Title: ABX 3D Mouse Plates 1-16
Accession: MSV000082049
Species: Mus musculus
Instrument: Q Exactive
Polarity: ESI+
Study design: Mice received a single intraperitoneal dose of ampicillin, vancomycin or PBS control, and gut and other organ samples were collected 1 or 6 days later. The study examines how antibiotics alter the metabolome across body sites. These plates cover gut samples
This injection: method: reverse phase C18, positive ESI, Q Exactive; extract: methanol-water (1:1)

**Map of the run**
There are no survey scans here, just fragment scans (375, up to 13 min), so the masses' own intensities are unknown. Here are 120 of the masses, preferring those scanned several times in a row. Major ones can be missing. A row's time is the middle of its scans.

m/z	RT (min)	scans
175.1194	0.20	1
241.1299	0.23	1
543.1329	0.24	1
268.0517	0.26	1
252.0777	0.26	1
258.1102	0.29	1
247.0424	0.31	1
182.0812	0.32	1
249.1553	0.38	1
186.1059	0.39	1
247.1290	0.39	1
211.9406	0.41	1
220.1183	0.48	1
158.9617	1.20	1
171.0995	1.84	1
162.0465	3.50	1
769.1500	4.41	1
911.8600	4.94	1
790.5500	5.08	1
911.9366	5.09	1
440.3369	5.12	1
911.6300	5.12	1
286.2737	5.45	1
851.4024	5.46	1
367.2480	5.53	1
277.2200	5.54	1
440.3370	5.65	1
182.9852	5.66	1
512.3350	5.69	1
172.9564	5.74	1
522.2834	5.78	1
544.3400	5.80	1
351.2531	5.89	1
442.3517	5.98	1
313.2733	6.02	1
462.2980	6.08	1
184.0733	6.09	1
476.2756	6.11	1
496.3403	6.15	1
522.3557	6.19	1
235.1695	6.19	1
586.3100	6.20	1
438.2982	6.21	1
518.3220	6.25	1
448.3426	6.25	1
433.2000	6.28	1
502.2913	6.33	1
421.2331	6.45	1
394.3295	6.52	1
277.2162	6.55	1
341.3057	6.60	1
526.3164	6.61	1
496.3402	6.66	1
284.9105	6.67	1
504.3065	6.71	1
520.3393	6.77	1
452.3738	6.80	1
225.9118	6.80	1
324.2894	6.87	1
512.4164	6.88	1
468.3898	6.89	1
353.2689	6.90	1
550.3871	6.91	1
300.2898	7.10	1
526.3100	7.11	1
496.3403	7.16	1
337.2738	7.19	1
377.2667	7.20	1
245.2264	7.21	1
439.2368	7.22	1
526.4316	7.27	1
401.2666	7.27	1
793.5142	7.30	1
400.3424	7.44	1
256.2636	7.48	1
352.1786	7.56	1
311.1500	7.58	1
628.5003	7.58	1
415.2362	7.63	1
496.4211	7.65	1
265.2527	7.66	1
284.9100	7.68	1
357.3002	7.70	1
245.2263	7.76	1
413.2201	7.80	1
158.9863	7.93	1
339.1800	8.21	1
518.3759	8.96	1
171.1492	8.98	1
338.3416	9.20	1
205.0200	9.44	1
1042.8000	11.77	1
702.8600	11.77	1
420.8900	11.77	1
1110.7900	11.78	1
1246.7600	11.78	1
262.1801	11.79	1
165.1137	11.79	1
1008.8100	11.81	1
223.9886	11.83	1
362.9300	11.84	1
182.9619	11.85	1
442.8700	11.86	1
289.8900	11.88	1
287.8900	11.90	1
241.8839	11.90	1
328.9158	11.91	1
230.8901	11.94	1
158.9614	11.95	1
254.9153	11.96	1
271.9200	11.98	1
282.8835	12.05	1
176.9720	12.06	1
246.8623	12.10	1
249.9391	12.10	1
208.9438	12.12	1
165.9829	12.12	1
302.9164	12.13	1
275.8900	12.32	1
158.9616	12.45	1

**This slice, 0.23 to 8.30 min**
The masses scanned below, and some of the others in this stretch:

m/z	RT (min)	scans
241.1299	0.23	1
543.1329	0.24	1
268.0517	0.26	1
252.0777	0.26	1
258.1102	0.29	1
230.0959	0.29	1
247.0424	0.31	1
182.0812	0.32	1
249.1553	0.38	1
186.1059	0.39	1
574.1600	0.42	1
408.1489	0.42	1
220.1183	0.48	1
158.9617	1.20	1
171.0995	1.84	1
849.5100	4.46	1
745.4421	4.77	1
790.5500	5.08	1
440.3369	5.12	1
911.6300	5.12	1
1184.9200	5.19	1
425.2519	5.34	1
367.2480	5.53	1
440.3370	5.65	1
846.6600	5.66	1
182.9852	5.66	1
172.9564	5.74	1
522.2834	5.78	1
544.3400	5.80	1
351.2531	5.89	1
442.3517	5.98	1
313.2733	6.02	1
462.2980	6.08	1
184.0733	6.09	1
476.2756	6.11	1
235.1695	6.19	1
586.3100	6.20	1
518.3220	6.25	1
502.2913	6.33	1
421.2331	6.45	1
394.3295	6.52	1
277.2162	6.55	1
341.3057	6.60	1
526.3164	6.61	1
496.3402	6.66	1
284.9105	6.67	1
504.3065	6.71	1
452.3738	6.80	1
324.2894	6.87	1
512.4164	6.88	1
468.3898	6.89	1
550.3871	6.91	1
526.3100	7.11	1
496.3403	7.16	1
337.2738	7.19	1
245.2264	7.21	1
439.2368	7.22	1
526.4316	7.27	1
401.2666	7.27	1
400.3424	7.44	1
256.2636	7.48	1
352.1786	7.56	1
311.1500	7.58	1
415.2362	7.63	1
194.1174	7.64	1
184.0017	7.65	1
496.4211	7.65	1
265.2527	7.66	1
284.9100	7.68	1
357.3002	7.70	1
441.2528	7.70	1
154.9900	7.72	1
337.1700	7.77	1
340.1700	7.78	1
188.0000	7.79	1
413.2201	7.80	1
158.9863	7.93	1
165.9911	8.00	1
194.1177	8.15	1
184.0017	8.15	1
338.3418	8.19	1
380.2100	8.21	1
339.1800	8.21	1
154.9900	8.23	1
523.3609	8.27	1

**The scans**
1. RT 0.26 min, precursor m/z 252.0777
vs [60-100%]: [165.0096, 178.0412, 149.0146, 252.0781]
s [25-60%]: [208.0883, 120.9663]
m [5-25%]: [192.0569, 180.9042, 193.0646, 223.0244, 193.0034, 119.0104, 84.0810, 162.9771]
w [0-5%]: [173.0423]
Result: Ion C9H15N3NaO2S+, likely [M+Na]+ of C9H15N3O2S; structure open. Class: Carboxylic acids and derivatives.
Assigned peaks:
- m/z 84.0810 C5H10N+
- m/z 119.0104 C5H4NaO2+
- m/z 149.0146 C5H6N2NaS+
- m/z 165.0096 C5H6N2NaOS+ loss of C4H9NO
- m/z 178.0412 C6H9N3NaS+ loss of C3H6O2
- m/z 192.0569 C7H11N3NaS+ loss of C2H4O2
- m/z 208.0883 C8H15N3NaS+ loss of CO2
- m/z 252.0781 C9H15N3NaO2S+ precursor

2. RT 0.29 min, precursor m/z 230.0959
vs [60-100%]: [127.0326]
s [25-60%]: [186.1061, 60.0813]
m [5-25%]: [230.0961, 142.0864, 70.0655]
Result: Comes out with scan 1, and together they fit one molecule, C9H15N3O2S, as [M+Na]+ there and [M+H]+ here. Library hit: Ergothioneine; C9H15N3O2S; [M+H]+; c1(=S)[nH]cc(CC(C(=O)[O-])[N+](C)(C)C)[nH]1.
Assigned peaks:
- m/z 60.0813 C3H10N+ protonated trimethylamine
- m/z 127.0326 C5H7N2S+
- m/z 186.1061 C8H16N3S+ loss of CO2
- m/z 230.0961 C9H16N3O2S+ precursor

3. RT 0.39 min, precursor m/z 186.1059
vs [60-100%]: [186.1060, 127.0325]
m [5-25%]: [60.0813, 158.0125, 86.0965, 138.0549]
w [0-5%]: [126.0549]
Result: The ion is C8H16N3S+.
Ranked candidates for C8H16N3S [M]+:
- C[N+](C)(C)CCc1csc(N)n1 (in silico), p=11%
- C[N+](C)(C)CCc1c[nH]c(=S)[nH]1, p=4%
- none of these, p=85%
Assigned peaks:
- m/z 60.0813 C3H10N+
- m/z 86.0965 C5H12N+
- m/z 127.0325 C5H7N2S+ loss of C3H9N
- m/z 186.1060 C8H16N3S+ precursor

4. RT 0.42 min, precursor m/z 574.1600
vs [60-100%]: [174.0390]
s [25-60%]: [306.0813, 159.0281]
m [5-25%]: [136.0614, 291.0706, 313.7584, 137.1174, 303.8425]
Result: Not annotated.

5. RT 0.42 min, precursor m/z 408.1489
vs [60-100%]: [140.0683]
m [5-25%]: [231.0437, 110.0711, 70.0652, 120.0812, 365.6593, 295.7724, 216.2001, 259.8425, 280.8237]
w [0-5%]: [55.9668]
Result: Fragments with one fitting formula: 120.0812 C8H10N+, 110.0711 C5H8N3+, 70.0652 C4H8N+.

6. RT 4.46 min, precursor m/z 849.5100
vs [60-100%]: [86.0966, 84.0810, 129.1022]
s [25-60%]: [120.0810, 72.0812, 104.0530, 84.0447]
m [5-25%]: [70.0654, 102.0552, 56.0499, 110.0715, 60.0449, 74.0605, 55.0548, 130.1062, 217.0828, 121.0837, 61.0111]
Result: Fragments with one fitting formula: 129.1022 C6H13N2O+, 120.0810 C8H10N+, 110.0715 C5H8N3+, 102.0552 C4H8NO2+, 86.0966 C5H12N+, 84.0810 C5H10N+, 84.0447 C4H6NO+, 74.0605 C3H8NO+, 72.0812 C4H10N+, 70.0654 C4H8N+, 60.0449 C2H6NO+, 56.0499 C3H6N+, 55.0548 C4H7+.

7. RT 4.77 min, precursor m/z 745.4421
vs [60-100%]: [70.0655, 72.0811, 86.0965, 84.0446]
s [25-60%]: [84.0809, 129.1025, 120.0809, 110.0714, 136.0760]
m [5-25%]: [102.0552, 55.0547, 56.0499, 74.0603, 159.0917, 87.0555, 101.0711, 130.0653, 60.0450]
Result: Fragments with one fitting formula: 159.0917 C10H11N2+, 136.0760 C8H10NO+, 130.0653 C9H8N+, 129.1025 C6H13N2O+, 120.0809 C8H10N+, 110.0714 C5H8N3+, 102.0552 C4H8NO2+, 101.0711 C4H9N2O+, 87.0555 C3H7N2O+, 86.0965 C5H12N+, 84.0809 C5H10N+, 84.0446 C4H6NO+, 74.0603 C3H8NO+, 72.0811 C4H10N+, 70.0655 C4H8N+, 60.0450 C2H6NO+, 56.0499 C3H6N+, 55.0547 C4H7+.

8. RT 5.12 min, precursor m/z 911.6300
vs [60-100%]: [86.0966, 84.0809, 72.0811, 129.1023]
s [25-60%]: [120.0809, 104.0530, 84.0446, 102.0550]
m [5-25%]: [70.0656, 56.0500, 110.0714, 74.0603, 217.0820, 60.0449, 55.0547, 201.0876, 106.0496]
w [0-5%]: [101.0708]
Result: Fragments with one fitting formula: 129.1023 C6H13N2O+, 120.0809 C8H10N+, 110.0714 C5H8N3+, 106.0496 C3H8NO3+, 102.0550 C4H8NO2+, 86.0966 C5H12N+, 84.0809 C5H10N+, 84.0446 C4H6NO+, 74.0603 C3H8NO+, 72.0811 C4H10N+, 70.0656 C4H8N+, 60.0449 C2H6NO+, 56.0500 C3H6N+, 55.0547 C4H7+.

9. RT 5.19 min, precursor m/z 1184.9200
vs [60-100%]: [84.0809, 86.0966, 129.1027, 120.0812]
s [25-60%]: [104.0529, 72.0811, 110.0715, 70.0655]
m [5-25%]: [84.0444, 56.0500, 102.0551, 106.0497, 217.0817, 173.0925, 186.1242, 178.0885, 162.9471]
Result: Fragments with one fitting formula: 173.0925 C7H13N2O3+, 129.1027 C6H13N2O+, 120.0812 C8H10N+, 110.0715 C5H8N3+, 106.0497 C3H8NO3+, 102.0551 C4H8NO2+, 86.0966 C5H12N+, 84.0809 C5H10N+, 84.0444 C4H6NO+, 72.0811 C4H10N+, 70.0655 C4H8N+, 56.0500 C3H6N+.

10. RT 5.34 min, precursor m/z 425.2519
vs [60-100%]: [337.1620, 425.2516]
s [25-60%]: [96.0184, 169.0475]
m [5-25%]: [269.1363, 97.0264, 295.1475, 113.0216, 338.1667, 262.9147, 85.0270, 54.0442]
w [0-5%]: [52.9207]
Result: Ion C21H38NaO7+, likely [M+Na]+ of C21H38O7; structure open.
Assigned peaks:
- m/z 85.0270 C2H6NaO2+
- m/z 97.0264 C3H6NaO2+
- m/z 113.0216 C3H6NaO3+
- m/z 169.0475 C6H10NaO4+
- m/z 269.1363 C12H22NaO5+
- m/z 337.1620 C16H26NaO6+ loss of C5H12O
- m/z 425.2516 C21H38NaO7+ precursor

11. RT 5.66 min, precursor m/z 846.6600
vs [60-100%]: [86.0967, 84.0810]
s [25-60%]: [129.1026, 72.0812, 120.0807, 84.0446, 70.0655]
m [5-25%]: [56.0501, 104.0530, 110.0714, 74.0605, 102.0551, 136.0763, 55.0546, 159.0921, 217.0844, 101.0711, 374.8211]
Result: Fragments with one fitting formula: 159.0921 C10H11N2+, 136.0763 C8H10NO+, 129.1026 C6H13N2O+, 120.0807 C8H10N+, 110.0714 C5H8N3+, 102.0551 C4H8NO2+, 101.0711 C4H9N2O+, 86.0967 C5H12N+, 84.0810 C5H10N+, 84.0446 C4H6NO+, 74.0605 C3H8NO+, 72.0812 C4H10N+, 70.0655 C4H8N+, 56.0501 C3H6N+, 55.0546 C4H7+.

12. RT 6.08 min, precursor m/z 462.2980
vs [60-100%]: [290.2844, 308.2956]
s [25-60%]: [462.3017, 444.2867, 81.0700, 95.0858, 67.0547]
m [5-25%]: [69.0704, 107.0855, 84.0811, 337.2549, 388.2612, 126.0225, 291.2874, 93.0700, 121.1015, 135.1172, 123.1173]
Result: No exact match. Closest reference: LPE O-18:2 ([M+H]+ 464.3136), shifted by -2.0157 (-H2). Likely C23H44NO6P, observed as [M+H]+. Treat the relationship as a lead only.
Assigned peaks:
- m/z 69.0704 C5H9+
- m/z 81.0700 C6H9+
- m/z 84.0811 C5H10N+
- m/z 93.0700 C7H9+
- m/z 95.0858 C7H11+
- m/z 107.0855 C8H11+
- m/z 121.1015 C9H13+
- m/z 123.1173 C9H15+
- m/z 135.1172 C10H15+
- m/z 290.2844 C20H36N+
- m/z 308.2956 C20H38NO+
- m/z 388.2612 C20H39NO4P+ loss of C3H6O2
- m/z 444.2867 C23H43NO5P+ loss of H2O
- m/z 462.3017 C23H45NO6P+ precursor

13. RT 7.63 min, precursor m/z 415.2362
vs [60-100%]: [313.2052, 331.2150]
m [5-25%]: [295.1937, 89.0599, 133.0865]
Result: Fragments with one fitting formula: 133.0865 C6H13O3+, 89.0599 C4H9O2+.

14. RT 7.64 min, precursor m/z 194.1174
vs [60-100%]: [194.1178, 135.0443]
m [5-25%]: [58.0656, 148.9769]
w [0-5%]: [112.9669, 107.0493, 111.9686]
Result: [M]+ of C11H16NO2; best candidate, uncertain: (4-carboxyphenyl)methyl-trimethylazanium, C[N+](C)(C)Cc1ccc(C(=O)O)cc1.
Ranked candidates for C11H16NO2 [M]+:
- (4-carboxyphenyl)methyl-trimethylazanium, C[N+](C)(C)Cc1ccc(C(=O)O)cc1, p=58%
- (3-carboxyphenyl)methyl-trimethylazanium, C[N+](C)(C)Cc1cccc(C(=O)O)c1, p=6%
- none of these, p=36%
Assigned peaks:
- m/z 58.0656 C3H8N+
- m/z 107.0493 C7H7O+ loss of C4H9NO
- m/z 135.0443 C8H7O2+ loss of C3H9N
- m/z 194.1178 C11H16NO2+ precursor

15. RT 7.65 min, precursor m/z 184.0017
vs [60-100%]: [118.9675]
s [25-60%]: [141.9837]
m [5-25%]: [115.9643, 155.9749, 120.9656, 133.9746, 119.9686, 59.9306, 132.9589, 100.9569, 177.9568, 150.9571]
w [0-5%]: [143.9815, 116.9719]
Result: Likely inorganic or metal-containing ion.

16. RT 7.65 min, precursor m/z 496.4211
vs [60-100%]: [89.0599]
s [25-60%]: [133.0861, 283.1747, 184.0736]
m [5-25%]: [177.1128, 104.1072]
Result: Ion C26H58NO7+, likely [M+NH4]+ of C26H54O7; structure open. A better scan would help confirm this.
Ranked candidates for C26H54O7 [M+NH4]+:
- 3,6,9,12,15,18-Hexaoxadotriacontan-1-ol, CCCCCCCCCCCCCCOCCOCCOCCOCCOCCOCCO, p=28%
- CCCCCCCCCCCCC(C)OCCOCCOCCOCCOCCOCCO (in silico), p=5%
- none of these, p=67%
Assigned peaks:
- m/z 283.1747 C12H27O7+

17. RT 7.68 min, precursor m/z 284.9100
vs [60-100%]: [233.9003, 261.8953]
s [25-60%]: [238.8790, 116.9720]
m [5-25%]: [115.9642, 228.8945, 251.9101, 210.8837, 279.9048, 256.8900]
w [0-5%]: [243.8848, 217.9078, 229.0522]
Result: Likely inorganic or metal-containing ion.

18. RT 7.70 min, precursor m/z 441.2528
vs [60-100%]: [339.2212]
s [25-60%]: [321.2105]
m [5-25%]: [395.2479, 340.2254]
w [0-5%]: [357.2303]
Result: Losses from the precursor: CH2O2 to 395.2479. Tentative formulas, best first: C21H37N4O4S+, score 0.12.

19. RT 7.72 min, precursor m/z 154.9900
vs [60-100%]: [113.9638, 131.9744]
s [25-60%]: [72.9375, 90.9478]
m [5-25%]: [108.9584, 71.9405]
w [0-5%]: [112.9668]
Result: Likely inorganic or metal-containing ion.

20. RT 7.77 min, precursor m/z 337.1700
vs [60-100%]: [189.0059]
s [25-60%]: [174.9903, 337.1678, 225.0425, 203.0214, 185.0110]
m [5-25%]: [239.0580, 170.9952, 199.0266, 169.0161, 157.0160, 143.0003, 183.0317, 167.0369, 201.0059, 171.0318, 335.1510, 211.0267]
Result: Likely nickel adduct ion: NiC15H35O2S+.

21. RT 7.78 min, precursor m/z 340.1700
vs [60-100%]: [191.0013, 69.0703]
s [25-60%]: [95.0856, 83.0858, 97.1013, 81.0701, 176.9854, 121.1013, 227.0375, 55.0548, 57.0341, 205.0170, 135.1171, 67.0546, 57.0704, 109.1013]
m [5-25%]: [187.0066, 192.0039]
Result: Fragments with one fitting formula: 135.1171 C10H15+, 121.1013 C9H13+, 109.1013 C8H13+, 97.1013 C7H13+, 95.0856 C7H11+, 83.0858 C6H11+, 81.0701 C6H9+, 69.0703 C5H9+, 67.0546 C5H7+, 57.0704 C4H9+, 57.0341 C3H5O+, 55.0548 C4H7+.

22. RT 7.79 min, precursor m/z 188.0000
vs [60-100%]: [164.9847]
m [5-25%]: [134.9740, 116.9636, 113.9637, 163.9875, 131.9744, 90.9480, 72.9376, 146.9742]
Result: Likely inorganic or metal-containing ion.

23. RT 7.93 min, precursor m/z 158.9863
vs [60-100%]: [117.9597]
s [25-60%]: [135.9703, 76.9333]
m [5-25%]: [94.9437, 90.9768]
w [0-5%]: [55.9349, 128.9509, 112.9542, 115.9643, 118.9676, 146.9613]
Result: Likely inorganic or metal-containing ion.

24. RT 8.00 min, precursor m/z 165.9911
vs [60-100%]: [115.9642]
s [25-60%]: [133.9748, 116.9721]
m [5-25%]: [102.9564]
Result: Likely inorganic or metal-containing ion.

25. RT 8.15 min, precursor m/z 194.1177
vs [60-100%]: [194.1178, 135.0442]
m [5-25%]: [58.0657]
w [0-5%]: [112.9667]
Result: [M]+ of C11H16NO2; best candidate, uncertain: (4-carboxyphenyl)methyl-trimethylazanium, C[N+](C)(C)Cc1ccc(C(=O)O)cc1.
Ranked candidates for C11H16NO2 [M]+:
- (4-carboxyphenyl)methyl-trimethylazanium, C[N+](C)(C)Cc1ccc(C(=O)O)cc1, p=58%
- (3-carboxyphenyl)methyl-trimethylazanium, C[N+](C)(C)Cc1cccc(C(=O)O)c1, p=6%
- none of these, p=36%
Assigned peaks:
- m/z 58.0657 C3H8N+
- m/z 135.0442 C8H7O2+ loss of C3H9N
- m/z 194.1178 C11H16NO2+ precursor

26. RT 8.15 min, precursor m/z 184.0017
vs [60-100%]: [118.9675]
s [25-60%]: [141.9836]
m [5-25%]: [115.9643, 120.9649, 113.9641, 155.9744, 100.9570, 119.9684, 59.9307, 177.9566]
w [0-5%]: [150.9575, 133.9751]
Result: Likely inorganic or metal-containing ion.

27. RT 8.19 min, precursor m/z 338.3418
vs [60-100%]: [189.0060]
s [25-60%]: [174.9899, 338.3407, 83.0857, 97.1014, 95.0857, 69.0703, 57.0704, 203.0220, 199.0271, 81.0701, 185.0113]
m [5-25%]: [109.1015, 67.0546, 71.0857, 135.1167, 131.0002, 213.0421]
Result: The ion is C22H44NO+. Class: Fatty Acyls.
Assigned peaks:
- m/z 57.0704 C4H9+
- m/z 67.0546 C5H7+
- m/z 69.0703 C5H9+
- m/z 71.0857 C5H11+
- m/z 81.0701 C6H9+
- m/z 83.0857 C6H11+
- m/z 95.0857 C7H11+
- m/z 97.1014 C7H13+
- m/z 109.1015 C8H13+
- m/z 135.1167 C10H15+
- m/z 338.3407 C22H44NO+ precursor

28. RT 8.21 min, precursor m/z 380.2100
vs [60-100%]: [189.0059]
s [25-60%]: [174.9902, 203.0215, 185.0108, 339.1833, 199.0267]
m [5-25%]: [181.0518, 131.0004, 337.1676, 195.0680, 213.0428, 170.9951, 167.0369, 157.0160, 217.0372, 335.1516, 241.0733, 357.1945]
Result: Likely metal adduct ion.

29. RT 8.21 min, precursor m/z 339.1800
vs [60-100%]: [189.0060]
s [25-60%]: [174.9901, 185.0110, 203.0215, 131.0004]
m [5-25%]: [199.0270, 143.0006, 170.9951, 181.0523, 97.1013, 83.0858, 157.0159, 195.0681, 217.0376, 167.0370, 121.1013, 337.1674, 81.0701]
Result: Likely metal adduct ion.

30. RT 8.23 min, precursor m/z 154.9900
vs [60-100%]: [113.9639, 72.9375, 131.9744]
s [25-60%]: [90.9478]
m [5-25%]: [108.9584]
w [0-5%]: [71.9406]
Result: Likely inorganic or metal-containing ion.

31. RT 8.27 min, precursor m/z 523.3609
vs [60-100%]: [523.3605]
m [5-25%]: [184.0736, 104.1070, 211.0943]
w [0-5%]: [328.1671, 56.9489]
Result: Ion formula probably C26H53NO7P+. What was isolated is the M+1 isotope of that ion.

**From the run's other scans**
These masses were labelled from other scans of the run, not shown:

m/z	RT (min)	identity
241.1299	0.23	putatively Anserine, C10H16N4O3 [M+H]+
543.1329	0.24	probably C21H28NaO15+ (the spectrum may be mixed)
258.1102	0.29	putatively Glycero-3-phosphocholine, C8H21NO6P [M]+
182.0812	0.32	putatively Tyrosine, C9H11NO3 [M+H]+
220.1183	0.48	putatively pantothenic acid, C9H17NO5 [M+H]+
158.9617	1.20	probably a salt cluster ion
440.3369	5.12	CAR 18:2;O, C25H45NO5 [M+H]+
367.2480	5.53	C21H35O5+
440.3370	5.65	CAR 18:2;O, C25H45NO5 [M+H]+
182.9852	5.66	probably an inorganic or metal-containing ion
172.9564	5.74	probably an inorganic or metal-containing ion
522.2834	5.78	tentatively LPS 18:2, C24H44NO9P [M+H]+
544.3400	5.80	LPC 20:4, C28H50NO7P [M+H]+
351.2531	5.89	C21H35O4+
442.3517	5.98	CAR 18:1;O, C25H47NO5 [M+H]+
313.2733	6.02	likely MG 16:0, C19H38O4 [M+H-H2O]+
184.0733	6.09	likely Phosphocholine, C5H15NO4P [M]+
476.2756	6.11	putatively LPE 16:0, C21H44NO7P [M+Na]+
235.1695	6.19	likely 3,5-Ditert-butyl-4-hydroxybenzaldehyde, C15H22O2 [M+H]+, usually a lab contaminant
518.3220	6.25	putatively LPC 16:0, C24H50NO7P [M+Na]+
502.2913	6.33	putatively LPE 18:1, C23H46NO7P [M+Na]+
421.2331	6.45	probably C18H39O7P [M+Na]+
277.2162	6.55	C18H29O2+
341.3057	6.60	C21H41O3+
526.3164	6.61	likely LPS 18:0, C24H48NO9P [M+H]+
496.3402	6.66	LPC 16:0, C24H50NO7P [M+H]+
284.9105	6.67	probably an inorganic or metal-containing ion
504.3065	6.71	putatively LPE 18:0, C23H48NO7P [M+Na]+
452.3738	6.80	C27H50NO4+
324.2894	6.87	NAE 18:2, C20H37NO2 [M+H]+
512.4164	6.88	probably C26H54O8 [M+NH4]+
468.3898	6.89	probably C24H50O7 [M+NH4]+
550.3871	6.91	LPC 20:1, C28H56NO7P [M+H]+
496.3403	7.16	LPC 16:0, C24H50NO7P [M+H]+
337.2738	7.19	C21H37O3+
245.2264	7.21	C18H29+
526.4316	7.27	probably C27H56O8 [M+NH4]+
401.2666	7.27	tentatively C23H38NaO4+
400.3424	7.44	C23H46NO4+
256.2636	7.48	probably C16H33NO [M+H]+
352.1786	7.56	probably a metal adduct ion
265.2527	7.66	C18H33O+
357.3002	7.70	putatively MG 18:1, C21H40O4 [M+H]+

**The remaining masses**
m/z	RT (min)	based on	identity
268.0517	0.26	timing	probably [M+K]+ of the molecule that gives 230.0959 (putatively Ergothioneine)
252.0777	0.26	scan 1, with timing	probably [M+Na]+ of the molecule that gives 230.0959 (putatively Ergothioneine)
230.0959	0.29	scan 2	putatively Ergothioneine, C9H15N3O2S [M+H]+
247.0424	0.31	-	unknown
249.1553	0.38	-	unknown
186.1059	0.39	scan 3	C8H16N3S+
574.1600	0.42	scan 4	unknown
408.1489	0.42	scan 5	unknown
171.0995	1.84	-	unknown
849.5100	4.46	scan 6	unknown
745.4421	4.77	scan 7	unknown
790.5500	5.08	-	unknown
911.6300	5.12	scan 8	unknown
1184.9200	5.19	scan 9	unknown
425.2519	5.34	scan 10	probably C21H38O7 [M+Na]+
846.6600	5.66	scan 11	unknown
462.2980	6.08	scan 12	probably C23H44NO6P [M+H]+
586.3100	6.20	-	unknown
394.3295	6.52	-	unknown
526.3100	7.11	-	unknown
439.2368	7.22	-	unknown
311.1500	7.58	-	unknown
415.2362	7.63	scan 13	unknown
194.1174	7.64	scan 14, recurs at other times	tentatively (4-carboxyphenyl)methyl-trimethylazanium, C11H16NO2 [M]+, usually a lab contaminant (perhaps background, or a peak's tail)
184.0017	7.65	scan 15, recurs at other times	probably an inorganic or metal-containing ion (perhaps background, or a peak's tail)
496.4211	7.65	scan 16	probably C26H54O7 [M+NH4]+
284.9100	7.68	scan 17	probably an inorganic or metal-containing ion
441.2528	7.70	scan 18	unknown
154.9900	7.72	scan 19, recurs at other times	probably an inorganic or metal-containing ion (perhaps background, or a peak's tail)
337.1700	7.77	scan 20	probably a nickel adduct ion
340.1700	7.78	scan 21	unknown
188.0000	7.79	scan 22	probably an inorganic or metal-containing ion
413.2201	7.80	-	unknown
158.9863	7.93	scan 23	probably an inorganic or metal-containing ion
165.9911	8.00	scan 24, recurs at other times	probably an inorganic or metal-containing ion (perhaps background, or a peak's tail)
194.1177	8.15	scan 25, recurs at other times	tentatively (4-carboxyphenyl)methyl-trimethylazanium, C11H16NO2 [M]+, usually a lab contaminant (perhaps background, or a peak's tail)
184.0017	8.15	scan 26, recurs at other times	probably an inorganic or metal-containing ion (perhaps background, or a peak's tail)
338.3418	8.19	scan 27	C22H44NO+
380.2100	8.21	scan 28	probably a metal adduct ion
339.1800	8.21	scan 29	probably a metal adduct ion
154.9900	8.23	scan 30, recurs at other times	probably an inorganic or metal-containing ion (perhaps background, or a peak's tail)
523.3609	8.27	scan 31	perhaps an isotope peak of C26H53NO7P+

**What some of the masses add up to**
- At 0.29 min, 3 masses probably come from one molecule, putatively Ergothioneine (C9H15N3O2S): 230.0959 [M+H]+, 252.0777 [M+Na]+ and 268.0517 [M+K]+.